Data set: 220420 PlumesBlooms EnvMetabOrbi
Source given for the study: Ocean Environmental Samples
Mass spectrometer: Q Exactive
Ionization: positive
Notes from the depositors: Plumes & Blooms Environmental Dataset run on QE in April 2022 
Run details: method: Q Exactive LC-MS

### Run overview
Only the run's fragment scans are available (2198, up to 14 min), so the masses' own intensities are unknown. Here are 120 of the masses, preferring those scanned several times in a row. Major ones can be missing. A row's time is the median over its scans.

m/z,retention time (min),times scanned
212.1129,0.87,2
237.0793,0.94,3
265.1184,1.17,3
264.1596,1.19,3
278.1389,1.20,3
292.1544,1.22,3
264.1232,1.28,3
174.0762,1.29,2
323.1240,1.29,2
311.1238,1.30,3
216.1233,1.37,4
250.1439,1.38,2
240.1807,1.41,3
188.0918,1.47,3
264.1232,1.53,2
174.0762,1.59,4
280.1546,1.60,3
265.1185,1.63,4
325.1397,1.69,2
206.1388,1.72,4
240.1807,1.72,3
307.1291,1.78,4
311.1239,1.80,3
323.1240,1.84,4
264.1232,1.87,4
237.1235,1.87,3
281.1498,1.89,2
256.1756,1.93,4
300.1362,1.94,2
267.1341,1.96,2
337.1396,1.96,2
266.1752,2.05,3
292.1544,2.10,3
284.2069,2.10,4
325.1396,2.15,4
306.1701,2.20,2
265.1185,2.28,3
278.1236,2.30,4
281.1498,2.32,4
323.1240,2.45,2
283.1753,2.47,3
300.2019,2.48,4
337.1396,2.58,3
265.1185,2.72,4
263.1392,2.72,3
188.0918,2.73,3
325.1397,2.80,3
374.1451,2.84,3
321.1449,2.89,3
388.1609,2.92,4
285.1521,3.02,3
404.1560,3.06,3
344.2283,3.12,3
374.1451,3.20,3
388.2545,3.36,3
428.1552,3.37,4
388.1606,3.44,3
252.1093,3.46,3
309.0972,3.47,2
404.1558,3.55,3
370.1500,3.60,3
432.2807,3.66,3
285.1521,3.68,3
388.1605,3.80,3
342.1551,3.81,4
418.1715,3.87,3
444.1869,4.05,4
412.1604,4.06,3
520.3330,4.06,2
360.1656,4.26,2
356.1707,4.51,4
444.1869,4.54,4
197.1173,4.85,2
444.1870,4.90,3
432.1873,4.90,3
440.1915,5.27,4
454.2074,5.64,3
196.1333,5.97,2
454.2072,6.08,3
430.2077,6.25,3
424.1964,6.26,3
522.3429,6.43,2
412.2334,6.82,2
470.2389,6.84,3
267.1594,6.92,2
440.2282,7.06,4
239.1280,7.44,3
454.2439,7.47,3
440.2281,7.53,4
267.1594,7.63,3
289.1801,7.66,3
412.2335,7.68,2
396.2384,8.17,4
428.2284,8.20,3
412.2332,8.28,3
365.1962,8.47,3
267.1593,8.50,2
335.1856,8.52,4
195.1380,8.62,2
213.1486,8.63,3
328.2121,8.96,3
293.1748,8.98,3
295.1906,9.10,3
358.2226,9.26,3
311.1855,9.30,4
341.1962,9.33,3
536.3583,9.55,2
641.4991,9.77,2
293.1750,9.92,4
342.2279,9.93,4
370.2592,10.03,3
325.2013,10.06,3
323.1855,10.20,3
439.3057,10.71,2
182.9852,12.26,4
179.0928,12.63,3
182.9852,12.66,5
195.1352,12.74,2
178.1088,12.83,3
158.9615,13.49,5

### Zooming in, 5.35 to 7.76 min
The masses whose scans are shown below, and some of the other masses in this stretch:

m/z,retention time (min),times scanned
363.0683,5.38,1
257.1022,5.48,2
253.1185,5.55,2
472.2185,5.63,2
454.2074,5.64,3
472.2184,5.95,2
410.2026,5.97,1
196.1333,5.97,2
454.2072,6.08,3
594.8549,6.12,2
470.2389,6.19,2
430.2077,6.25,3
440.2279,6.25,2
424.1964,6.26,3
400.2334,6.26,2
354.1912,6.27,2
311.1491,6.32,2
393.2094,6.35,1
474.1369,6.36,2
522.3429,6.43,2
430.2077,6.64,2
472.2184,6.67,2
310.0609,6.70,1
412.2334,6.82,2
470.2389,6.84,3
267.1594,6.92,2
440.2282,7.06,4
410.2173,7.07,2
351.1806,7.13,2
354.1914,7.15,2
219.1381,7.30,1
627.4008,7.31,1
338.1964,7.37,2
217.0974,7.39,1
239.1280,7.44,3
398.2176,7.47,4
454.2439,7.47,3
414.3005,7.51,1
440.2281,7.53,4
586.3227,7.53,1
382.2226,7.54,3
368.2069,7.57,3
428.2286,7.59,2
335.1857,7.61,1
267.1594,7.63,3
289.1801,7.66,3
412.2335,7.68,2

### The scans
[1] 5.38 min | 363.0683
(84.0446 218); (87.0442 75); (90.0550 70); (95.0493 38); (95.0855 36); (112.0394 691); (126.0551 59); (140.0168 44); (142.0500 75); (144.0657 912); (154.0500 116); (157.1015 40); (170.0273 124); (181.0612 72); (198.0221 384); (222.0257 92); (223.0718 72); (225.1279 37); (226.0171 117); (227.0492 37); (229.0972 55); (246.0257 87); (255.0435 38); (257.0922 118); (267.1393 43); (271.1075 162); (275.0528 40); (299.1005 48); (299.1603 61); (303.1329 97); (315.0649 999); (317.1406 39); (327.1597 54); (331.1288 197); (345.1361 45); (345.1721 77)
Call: Likely formula C13H18N2O6S2 ([M+H]+, ion C13H19N2O6S2+). Estimated probability 0.87.
Assigned peaks:
  84.0446 = C4H6NO+
  87.0442 = C4H7O2+
  90.0550 = C3H8NO2+
  112.0394 = C5H6NO2+
  126.0551 = C6H8NO2+
  140.0168 = C6H6NOS+
  142.0500 = C6H8NO3+
  144.0657 = C6H10NO3+
  154.0500 = C7H8NO3+
  157.1015 = C12H13+
  170.0273 = C7H8NO2S+
  181.0612 = C8H9N2O3+
  198.0221 = C8H8NO3S+
  222.0257 = C7H12NO3S2+
  223.0718 = C10H11N2O4+
  226.0171 = C9H8NO4S+
  246.0257 = C9H12NO3S2+
  275.0528 = C10H15N2O3S2+ (C3H4O3 lost)
  315.0649 = C12H15N2O6S+ (CH4S lost)

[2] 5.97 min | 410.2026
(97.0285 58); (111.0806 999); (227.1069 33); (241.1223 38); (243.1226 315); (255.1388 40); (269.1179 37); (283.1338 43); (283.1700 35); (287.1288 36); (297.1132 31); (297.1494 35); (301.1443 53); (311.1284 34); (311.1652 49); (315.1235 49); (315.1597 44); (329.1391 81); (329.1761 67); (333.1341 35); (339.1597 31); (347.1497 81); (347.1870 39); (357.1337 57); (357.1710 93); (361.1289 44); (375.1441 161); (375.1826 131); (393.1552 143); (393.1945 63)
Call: Likely formula C17H28O10 ([M+NH4]+, ion C17H32NO10+). Estimated probability 0.78.
Assigned peaks:
  97.0285 = C5H5O2+
  111.0806 = C7H11O+
  243.1226 = C12H19O5+

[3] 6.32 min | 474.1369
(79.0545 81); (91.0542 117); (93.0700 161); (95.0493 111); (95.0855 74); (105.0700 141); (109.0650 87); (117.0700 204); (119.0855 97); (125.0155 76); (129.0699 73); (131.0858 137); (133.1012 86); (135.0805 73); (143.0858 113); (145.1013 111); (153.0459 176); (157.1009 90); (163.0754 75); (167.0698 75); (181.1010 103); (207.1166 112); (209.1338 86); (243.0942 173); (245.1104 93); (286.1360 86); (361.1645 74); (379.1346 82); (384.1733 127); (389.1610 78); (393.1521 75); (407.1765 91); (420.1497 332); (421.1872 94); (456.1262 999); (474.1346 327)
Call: Losses from the precursor: H2O to 456.1262. Fragments with one fitting formula: 157.1009 C12H13+, 143.0858 C11H11+, 135.0805 C9H11O+, 131.0858 C10H11+, 129.0699 C10H9+, 119.0855 C9H11+, 117.0700 C9H9+, 109.0650 C7H9O+, 105.0700 C8H9+, 95.0855 C7H11+, 95.0493 C6H7O+, 93.0700 C7H9+, 91.0542 C7H7+, 79.0545 C6H7+.

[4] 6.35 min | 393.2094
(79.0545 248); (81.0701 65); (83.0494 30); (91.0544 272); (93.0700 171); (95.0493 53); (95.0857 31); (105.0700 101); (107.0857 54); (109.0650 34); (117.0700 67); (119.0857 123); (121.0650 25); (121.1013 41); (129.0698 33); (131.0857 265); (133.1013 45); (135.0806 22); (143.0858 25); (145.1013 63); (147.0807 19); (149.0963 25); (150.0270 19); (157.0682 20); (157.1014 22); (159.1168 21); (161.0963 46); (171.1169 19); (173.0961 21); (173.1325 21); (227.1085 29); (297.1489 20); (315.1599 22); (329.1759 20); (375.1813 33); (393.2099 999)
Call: Candidate ion formulas, none certain: C22H33O4S+ 0.61; C16H34NaO9+ 0.11. Under C22H33O4S+: assigned ions: 329.1759 C20H25O4+, 315.1599 C19H23O4+, 297.1489 C19H21O3+, 173.1325 C13H17+, 173.0961 C12H13O+, 171.1169 C13H15+, 161.0963 C11H13O+, 159.1168 C12H15+, 157.1014 C12H13+, 157.0682 C8H13OS+, 149.0963 C10H13O+, 147.0807 C10H11O+, 143.0858 C11H11+, 135.0806 C9H11O+, 131.0857 C10H11+, 129.0698 C10H9+, 121.1013 C9H13+, 121.0650 C8H9O+, 119.0857 C9H11+, 117.0700 C9H9+, 109.0650 C7H9O+, 107.0857 C8H11+, 105.0700 C8H9+, 95.0857 C7H11+, 95.0493 C6H7O+, 93.0700 C7H9+, 91.0544 C7H7+, 83.0494 C5H7O+, 81.0701 C6H9+, 79.0545 C6H7+.

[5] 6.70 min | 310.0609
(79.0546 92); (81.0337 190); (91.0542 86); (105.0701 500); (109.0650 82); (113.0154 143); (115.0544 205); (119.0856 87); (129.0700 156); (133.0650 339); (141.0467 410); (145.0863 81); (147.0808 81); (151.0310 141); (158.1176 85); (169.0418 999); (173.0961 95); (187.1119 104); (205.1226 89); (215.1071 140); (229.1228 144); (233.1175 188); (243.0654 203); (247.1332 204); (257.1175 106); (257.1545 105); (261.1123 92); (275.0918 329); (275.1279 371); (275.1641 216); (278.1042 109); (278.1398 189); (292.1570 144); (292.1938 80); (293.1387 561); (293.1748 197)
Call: Losses from the precursor: C2H8NO4P to 169.0418. Fragments with one fitting formula: 158.1176 C8H16NO2+, 129.0700 C10H9+, 119.0856 C9H11+, 115.0544 C9H7+, 109.0650 C7H9O+, 105.0701 C8H9+, 91.0542 C7H7+, 81.0337 C5H5O+, 79.0546 C6H7+.

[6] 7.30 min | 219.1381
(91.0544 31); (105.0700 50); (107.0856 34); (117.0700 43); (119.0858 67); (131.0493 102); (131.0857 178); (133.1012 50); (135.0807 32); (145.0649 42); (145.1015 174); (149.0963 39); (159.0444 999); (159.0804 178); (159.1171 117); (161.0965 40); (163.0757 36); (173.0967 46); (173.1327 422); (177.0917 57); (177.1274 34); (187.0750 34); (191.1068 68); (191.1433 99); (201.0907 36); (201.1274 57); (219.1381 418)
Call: Ion formula C14H19O2+; adduct and structure open. Estimated probability 1.00.
Assigned peaks:
  105.0700 = C8H9+
  117.0700 = C9H9+
  119.0858 = C9H11+
  131.0493 = C9H7O+ (C5H12O lost)
  131.0857 = C10H11+ (C4H8O2 lost)
  145.0649 = C10H9O+ (C4H10O lost)
  159.0804 = C11H11O+ (C3H8O lost)
  159.1171 = C12H15+ (C2H4O2 lost)
  161.0965 = C11H13O+ (C3H6O lost)
  173.0967 = C12H13O+ (C2H6O lost)
  173.1327 = C13H17+ (CH2O2 lost)
  177.0917 = C11H13O2+ (C3H6 lost)
  191.1068 = C12H15O2+ (C2H4 lost)
  191.1433 = C13H19O+ (CO lost)
  201.1274 = C14H17O+ (H2O lost)
  219.1381 = precursor

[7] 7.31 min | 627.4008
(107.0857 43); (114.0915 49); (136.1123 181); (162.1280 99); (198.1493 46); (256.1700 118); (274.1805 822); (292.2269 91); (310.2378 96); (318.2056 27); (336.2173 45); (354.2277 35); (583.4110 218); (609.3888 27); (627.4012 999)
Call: Likely formula C36H54N2O7 ([M+H]+, ion C36H55N2O7+). Estimated probability 0.87.
Assigned peaks:
  107.0857 = C8H11+
  114.0915 = C6H12NO+
  136.1123 = C9H14N+
  162.1280 = C11H16N+
  198.1493 = C11H20NO2+
  256.1700 = C17H22NO+
  274.1805 = C17H24NO2+
  292.2269 = C18H30NO2+
  310.2378 = C18H32NO3+
  336.2173 = C19H30NO4+
  354.2277 = C19H32NO5+
  583.4110 = C35H55N2O5+ (CO2 lost)
  627.4012 = precursor

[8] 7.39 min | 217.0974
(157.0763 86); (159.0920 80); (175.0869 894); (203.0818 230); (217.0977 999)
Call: Ion formula C12H13N2O2+; adduct and structure open. Estimated probability 1.00.
Assigned peaks:
  157.0763 = C10H9N2+ (C2H4O2 lost)
  159.0920 = C10H11N2+ (C2H2O2 lost)
  175.0869 = C10H11N2O+ (C2H2O lost)
  203.0818 = C11H11N2O2+ (CH2 lost)
  217.0977 = precursor

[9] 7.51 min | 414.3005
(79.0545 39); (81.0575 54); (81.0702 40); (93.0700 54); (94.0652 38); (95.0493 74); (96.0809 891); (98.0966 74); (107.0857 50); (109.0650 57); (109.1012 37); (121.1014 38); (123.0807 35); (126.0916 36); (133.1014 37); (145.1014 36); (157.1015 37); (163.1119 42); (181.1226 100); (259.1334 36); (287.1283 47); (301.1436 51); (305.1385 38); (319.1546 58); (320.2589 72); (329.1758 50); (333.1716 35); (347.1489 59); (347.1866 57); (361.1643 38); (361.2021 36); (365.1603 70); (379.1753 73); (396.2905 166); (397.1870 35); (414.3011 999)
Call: Ion formula C26H40NO3+; adduct and structure open. Estimated probability 0.97.
Assigned peaks:
  79.0545 = C6H7+
  81.0702 = C6H9+
  93.0700 = C7H9+
  94.0652 = C6H8N+
  95.0493 = C6H7O+
  96.0809 = C6H10N+
  98.0966 = C6H12N+
  107.0857 = C8H11+
  109.0650 = C7H9O+
  109.1012 = C8H13+
  121.1014 = C9H13+
  126.0916 = C7H12NO+
  157.1015 = C12H13+
  163.1119 = C11H15O+
  181.1226 = C11H17O2+
  320.2589 = C20H34NO2+ (C6H6O lost)
  396.2905 = C26H38NO2+ (H2O lost)
  414.3011 = precursor

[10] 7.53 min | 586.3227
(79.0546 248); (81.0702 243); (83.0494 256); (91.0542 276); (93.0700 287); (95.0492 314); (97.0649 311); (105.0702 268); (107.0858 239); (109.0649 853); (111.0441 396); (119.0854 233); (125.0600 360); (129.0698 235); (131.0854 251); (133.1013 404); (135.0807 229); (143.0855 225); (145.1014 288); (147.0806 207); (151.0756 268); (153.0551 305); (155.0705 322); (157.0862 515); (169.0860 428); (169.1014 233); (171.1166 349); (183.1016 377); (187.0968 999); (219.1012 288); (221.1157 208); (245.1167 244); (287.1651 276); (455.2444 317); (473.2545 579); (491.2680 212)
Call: Likely formula C29H44O11 ([M+NH4]+, ion C29H48NO11+). Estimated probability 0.95.
Assigned peaks:
  79.0546 = C6H7+
  81.0702 = C6H9+
  83.0494 = C5H7O+
  91.0542 = C7H7+
  93.0700 = C7H9+
  95.0492 = C6H7O+
  97.0649 = C6H9O+
  105.0702 = C8H9+
  107.0858 = C8H11+
  109.0649 = C7H9O+
  111.0441 = C6H7O2+
  119.0854 = C9H11+
  125.0600 = C7H9O2+
  129.0698 = C10H9+
  131.0854 = C10H11+
  135.0807 = C9H11O+
  143.0855 = C11H11+
  147.0806 = C10H11O+
  151.0756 = C9H11O2+
  153.0551 = C8H9O3+
  155.0705 = C8H11O3+
  157.0862 = C8H13O3+
  169.0860 = C9H13O3+
  169.1014 = C13H13+
  171.1166 = C13H15+
  183.1016 = C10H15O3+
  187.0968 = C9H15O4+
  219.1012 = C13H15O3+
  245.1167 = C15H17O3+
  287.1651 = C18H23O3+
  455.2444 = C27H35O6+
  473.2545 = C27H37O7+

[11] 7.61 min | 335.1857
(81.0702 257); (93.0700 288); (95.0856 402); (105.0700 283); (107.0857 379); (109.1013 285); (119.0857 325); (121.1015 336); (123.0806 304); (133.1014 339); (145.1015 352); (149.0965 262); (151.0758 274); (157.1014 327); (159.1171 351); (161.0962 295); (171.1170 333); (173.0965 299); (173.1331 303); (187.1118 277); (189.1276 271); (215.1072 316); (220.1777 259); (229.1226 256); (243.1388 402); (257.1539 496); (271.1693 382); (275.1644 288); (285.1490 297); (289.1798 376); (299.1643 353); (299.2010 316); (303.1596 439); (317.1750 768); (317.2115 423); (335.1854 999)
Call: Ion formula C19H27O5+; adduct and structure open. Estimated probability 1.00.
Assigned peaks:
  81.0702 = C6H9+
  93.0700 = C7H9+
  95.0856 = C7H11+
  105.0700 = C8H9+
  107.0857 = C8H11+
  109.1013 = C8H13+
  119.0857 = C9H11+
  121.1015 = C9H13+
  123.0806 = C8H11O+
  149.0965 = C10H13O+
  151.0758 = C9H11O2+
  157.1014 = C12H13+
  159.1171 = C12H15+
  161.0962 = C11H13O+
  171.1170 = C13H15+
  173.0965 = C12H13O+
  173.1331 = C13H17+
  187.1118 = C13H15O+
  189.1276 = C13H17O+
  215.1072 = C14H15O2+
  229.1226 = C15H17O2+
  243.1388 = C16H19O2+ (C3H8O3 lost)
  257.1539 = C17H21O2+ (C2H6O3 lost)
  271.1693 = C18H23O2+ (CH2O2 + H2O lost)
  275.1644 = C17H23O3+ (C2H4O2 lost)
  285.1490 = C18H21O3+
  289.1798 = C18H25O3+ (CH2O2 lost)
  299.1643 = C19H23O3+ (2 H2O lost)
  303.1596 = C18H23O4+ (CH4O lost)
  317.1750 = C19H25O4+ (H2O lost)
  335.1854 = precursor

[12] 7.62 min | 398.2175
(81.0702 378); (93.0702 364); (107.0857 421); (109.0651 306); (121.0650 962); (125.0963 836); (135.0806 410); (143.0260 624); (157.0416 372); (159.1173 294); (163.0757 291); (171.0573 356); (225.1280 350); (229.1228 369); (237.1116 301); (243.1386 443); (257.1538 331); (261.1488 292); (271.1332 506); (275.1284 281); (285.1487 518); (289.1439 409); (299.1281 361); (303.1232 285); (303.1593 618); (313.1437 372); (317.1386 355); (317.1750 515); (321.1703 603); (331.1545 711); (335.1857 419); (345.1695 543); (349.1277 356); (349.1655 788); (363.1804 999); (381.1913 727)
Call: Likely formula C20H28O7 ([M+NH4]+, ion C20H32NO7+). Estimated probability 0.98.
Assigned peaks:
  81.0702 = C6H9+
  93.0702 = C7H9+
  107.0857 = C8H11+
  109.0651 = C7H9O+
  121.0650 = C8H9O+
  125.0963 = C8H13O+
  135.0806 = C9H11O+
  159.1173 = C12H15+
  163.0757 = C10H11O2+
  237.1116 = C13H17O4+
  257.1538 = C17H21O2+
  261.1488 = C16H21O3+
  271.1332 = C17H19O3+
  285.1487 = C18H21O3+
  289.1439 = C17H21O4+
  299.1281 = C18H19O4+
  303.1232 = C17H19O5+
  303.1593 = C18H23O4+
  313.1437 = C19H21O4+
  317.1386 = C18H21O5+
  317.1750 = C19H25O4+
  321.1703 = C18H25O5+ (C2H7NO2 lost)
  331.1545 = C19H23O5+
  335.1857 = C19H27O5+ (CH5NO2 lost)
  345.1695 = C20H25O5+ (2 H2O + NH3 lost)
  349.1655 = C19H25O6+
  363.1804 = C20H27O6+ (H2O + NH3 lost)
  381.1913 = C20H29O7+ (NH3 lost)

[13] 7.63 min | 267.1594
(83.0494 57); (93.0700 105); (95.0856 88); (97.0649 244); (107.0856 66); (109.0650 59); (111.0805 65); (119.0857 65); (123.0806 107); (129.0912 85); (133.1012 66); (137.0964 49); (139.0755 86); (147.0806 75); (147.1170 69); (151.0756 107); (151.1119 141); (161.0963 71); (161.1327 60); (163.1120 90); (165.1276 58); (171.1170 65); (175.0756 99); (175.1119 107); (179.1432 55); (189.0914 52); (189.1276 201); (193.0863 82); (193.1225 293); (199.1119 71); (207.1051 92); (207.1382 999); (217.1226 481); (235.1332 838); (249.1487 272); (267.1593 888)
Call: Ion formula C15H23O4+; adduct and structure open. Estimated probability 1.00.
Assigned peaks:
  83.0494 = C5H7O+
  93.0700 = C7H9+
  95.0856 = C7H11+
  97.0649 = C6H9O+
  107.0856 = C8H11+
  109.0650 = C7H9O+
  111.0805 = C7H11O+
  119.0857 = C9H11+
  123.0806 = C8H11O+
  129.0912 = C7H13O2+
  137.0964 = C9H13O+
  139.0755 = C8H11O2+
  147.0806 = C10H11O+
  147.1170 = C11H15+
  151.0756 = C9H11O2+
  151.1119 = C10H15O+
  161.0963 = C11H13O+
  161.1327 = C12H17+
  163.1120 = C11H15O+
  165.1276 = C11H17O+
  171.1170 = C13H15+
  175.1119 = C12H15O+ (C3H8O3 lost)
  179.1432 = C12H19O+ (C3H4O3 lost)
  189.0914 = C12H13O2+
  189.1276 = C13H17O+ (C2H6O3 lost)
  193.0863 = C11H13O3+ (C4H10O lost)
  193.1225 = C12H17O2+ (C3H6O2 lost)
  199.1119 = C14H15O+
  207.1382 = C13H19O2+ (C2H4O2 lost)
  217.1226 = C14H17O2+
  235.1332 = C14H19O3+ (CH4O lost)
  249.1487 = C15H21O3+ (H2O lost)
  267.1593 = precursor

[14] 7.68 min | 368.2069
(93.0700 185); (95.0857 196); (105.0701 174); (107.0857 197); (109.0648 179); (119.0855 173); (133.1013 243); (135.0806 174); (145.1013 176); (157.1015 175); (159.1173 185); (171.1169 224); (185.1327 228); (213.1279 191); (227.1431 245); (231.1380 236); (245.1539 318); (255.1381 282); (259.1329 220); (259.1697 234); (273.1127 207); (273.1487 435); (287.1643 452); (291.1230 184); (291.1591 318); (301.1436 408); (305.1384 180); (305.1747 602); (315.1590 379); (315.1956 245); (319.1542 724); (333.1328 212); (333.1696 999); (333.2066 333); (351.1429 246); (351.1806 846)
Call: Likely formula C19H26O6 ([M+NH4]+, ion C19H30NO6+). Estimated probability 0.99.
Assigned peaks:
  93.0700 = C7H9+
  95.0857 = C7H11+
  105.0701 = C8H9+
  107.0857 = C8H11+
  109.0648 = C7H9O+
  119.0855 = C9H11+
  135.0806 = C9H11O+
  157.1015 = C12H13+
  159.1173 = C12H15+
  171.1169 = C13H15+
  185.1327 = C14H17+
  227.1431 = C16H19O+
  231.1380 = C15H19O2+
  245.1539 = C16H21O2+
  255.1381 = C17H19O2+
  259.1329 = C16H19O3+
  259.1697 = C17H23O2+
  273.1127 = C16H17O4+
  273.1487 = C17H21O3+
  287.1643 = C18H23O3+
  291.1230 = C16H19O5+
  291.1591 = C17H23O4+ (C2H7NO2 lost)
  301.1436 = C18H21O4+
  305.1384 = C17H21O5+
  305.1747 = C18H25O4+ (CH5NO2 lost)
  315.1590 = C19H23O4+ (2 H2O + NH3 lost)
  319.1542 = C18H23O5+
  333.1696 = C19H25O5+ (H2O + NH3 lost)
  351.1806 = C19H27O6+ (NH3 lost)

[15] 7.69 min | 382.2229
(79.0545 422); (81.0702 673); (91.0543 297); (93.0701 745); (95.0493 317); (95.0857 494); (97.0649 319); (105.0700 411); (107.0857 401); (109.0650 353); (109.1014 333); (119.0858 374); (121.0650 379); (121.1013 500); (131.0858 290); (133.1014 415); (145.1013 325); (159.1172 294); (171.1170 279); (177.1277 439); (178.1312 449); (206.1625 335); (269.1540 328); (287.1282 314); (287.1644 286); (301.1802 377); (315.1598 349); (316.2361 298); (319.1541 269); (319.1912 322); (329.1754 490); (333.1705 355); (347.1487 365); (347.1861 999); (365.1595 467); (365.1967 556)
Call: Likely formula C20H28O6 ([M+NH4]+, ion C20H32NO6+). Estimated probability 0.97.
Assigned peaks:
  79.0545 = C6H7+
  81.0702 = C6H9+
  91.0543 = C7H7+
  93.0701 = C7H9+
  95.0493 = C6H7O+
  95.0857 = C7H11+
  97.0649 = C6H9O+
  105.0700 = C8H9+
  107.0857 = C8H11+
  109.0650 = C7H9O+
  109.1014 = C8H13+
  119.0858 = C9H11+
  121.0650 = C8H9O+
  121.1013 = C9H13+
  131.0858 = C10H11+
  159.1172 = C12H15+
  171.1170 = C13H15+
  177.1277 = C12H17O+
  269.1540 = C18H21O2+
  287.1282 = C17H19O4+
  287.1644 = C18H23O3+
  301.1802 = C19H25O3+
  315.1598 = C19H23O4+
  319.1541 = C18H23O5+
  319.1912 = C19H27O4+ (CH5NO2 lost)
  329.1754 = C20H25O4+ (2 H2O + NH3 lost)
  333.1705 = C19H25O5+
  347.1861 = C20H27O5+ (H2O + NH3 lost)
  365.1967 = C20H29O6+ (NH3 lost)

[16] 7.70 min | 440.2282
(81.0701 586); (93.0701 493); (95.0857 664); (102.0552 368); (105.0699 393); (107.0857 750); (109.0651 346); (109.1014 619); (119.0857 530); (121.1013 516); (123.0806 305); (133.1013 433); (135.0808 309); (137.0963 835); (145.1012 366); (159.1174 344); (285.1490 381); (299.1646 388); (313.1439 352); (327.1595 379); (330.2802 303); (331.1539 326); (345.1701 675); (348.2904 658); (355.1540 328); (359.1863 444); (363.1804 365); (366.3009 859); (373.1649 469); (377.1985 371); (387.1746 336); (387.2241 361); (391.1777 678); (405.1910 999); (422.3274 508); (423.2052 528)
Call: Ion formula C22H34NO8+; adduct and structure open. Estimated probability 0.99.
Assigned peaks:
  81.0701 = C6H9+
  93.0701 = C7H9+
  95.0857 = C7H11+
  105.0699 = C8H9+
  107.0857 = C8H11+
  109.0651 = C7H9O+
  109.1014 = C8H13+
  119.0857 = C9H11+
  121.1013 = C9H13+
  123.0806 = C8H11O+
  135.0808 = C9H11O+
  137.0963 = C9H13O+
  159.1174 = C12H15+
  299.1646 = C19H23O3+
  313.1439 = C19H21O4+
  327.1595 = C20H23O4+
  331.1539 = C19H23O5+
  345.1701 = C20H25O5+
  355.1540 = C21H23O5+
  359.1863 = C21H27O5+
  363.1804 = C20H27O6+ (C2H7NO2 lost)
  373.1649 = C21H25O6+
  405.1910 = C22H29O7+ (H2O + NH3 lost)

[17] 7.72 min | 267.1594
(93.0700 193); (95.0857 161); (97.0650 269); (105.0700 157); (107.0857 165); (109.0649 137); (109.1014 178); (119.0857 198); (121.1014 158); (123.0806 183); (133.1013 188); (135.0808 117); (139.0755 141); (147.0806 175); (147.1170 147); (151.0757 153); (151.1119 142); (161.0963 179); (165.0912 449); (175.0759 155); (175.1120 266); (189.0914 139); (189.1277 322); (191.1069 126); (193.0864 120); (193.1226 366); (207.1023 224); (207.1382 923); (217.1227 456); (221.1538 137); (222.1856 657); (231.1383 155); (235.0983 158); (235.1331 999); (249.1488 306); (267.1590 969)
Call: Ion formula C15H23O4+; adduct and structure open. Estimated probability 1.00.
Assigned peaks:
  93.0700 = C7H9+
  95.0857 = C7H11+
  97.0650 = C6H9O+
  105.0700 = C8H9+
  107.0857 = C8H11+
  109.0649 = C7H9O+
  109.1014 = C8H13+
  119.0857 = C9H11+
  121.1014 = C9H13+
  123.0806 = C8H11O+
  135.0808 = C9H11O+
  139.0755 = C8H11O2+
  147.0806 = C10H11O+
  147.1170 = C11H15+
  151.0757 = C9H11O2+
  151.1119 = C10H15O+
  161.0963 = C11H13O+
  165.0912 = C10H13O2+
  175.1120 = C12H15O+ (C3H8O3 lost)
  189.0914 = C12H13O2+
  189.1277 = C13H17O+ (C2H6O3 lost)
  191.1069 = C12H15O2+ (C3H8O2 lost)
  193.0864 = C11H13O3+ (C4H10O lost)
  193.1226 = C12H17O2+ (C3H6O2 lost)
  207.1023 = C12H15O3+ (C3H8O lost)
  207.1382 = C13H19O2+ (C2H4O2 lost)
  217.1227 = C14H17O2+
  221.1538 = C14H21O2+ (CH2O2 lost)
  231.1383 = C15H19O2+ (2 H2O lost)
  235.1331 = C14H19O3+ (CH4O lost)
  249.1488 = C15H21O3+ (H2O lost)
  267.1590 = precursor

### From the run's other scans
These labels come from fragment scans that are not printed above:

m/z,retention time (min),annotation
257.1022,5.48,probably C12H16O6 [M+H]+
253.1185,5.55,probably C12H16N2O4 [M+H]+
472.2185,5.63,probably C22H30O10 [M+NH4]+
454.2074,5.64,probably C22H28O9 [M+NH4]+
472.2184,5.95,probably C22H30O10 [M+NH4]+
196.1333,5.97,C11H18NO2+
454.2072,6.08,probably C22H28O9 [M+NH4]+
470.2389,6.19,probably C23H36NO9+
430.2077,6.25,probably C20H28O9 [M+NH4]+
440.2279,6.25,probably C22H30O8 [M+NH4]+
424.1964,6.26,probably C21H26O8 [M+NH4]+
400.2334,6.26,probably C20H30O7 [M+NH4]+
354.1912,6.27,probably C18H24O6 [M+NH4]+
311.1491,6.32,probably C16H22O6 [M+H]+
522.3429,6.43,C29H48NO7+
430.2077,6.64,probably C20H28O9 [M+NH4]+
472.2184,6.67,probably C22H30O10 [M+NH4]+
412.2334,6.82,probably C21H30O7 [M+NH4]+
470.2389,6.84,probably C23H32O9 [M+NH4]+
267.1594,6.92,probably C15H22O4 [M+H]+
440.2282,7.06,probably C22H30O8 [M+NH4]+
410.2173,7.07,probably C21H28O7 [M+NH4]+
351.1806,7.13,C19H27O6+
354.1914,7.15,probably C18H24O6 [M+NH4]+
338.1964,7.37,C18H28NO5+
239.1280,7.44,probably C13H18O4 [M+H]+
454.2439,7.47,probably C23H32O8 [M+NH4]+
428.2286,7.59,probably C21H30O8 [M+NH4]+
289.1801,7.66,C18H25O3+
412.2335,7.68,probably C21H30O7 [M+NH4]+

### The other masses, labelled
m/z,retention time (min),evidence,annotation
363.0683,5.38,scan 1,probably C13H18N2O6S2 [M+H]+
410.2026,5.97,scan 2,probably C17H28O10 [M+NH4]+
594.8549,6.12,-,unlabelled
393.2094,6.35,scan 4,unlabelled
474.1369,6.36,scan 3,unlabelled
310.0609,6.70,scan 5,unlabelled
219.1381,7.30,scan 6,C14H19O2+
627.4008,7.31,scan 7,probably C36H54N2O7 [M+H]+
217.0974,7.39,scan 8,C12H13N2O2+
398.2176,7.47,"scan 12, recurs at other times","probably C20H28O7 [M+NH4]+ (perhaps background, or a peak's tail)"
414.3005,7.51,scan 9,C26H40NO3+
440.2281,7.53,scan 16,C22H34NO8+
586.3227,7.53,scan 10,probably C29H44O11 [M+NH4]+
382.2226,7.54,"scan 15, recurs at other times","probably C20H28O6 [M+NH4]+ (perhaps background, or a peak's tail)"
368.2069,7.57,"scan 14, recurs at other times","probably C19H26O6 [M+NH4]+ (perhaps background, or a peak's tail)"
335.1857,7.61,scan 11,C19H27O5+
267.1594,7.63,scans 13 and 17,C15H23O4+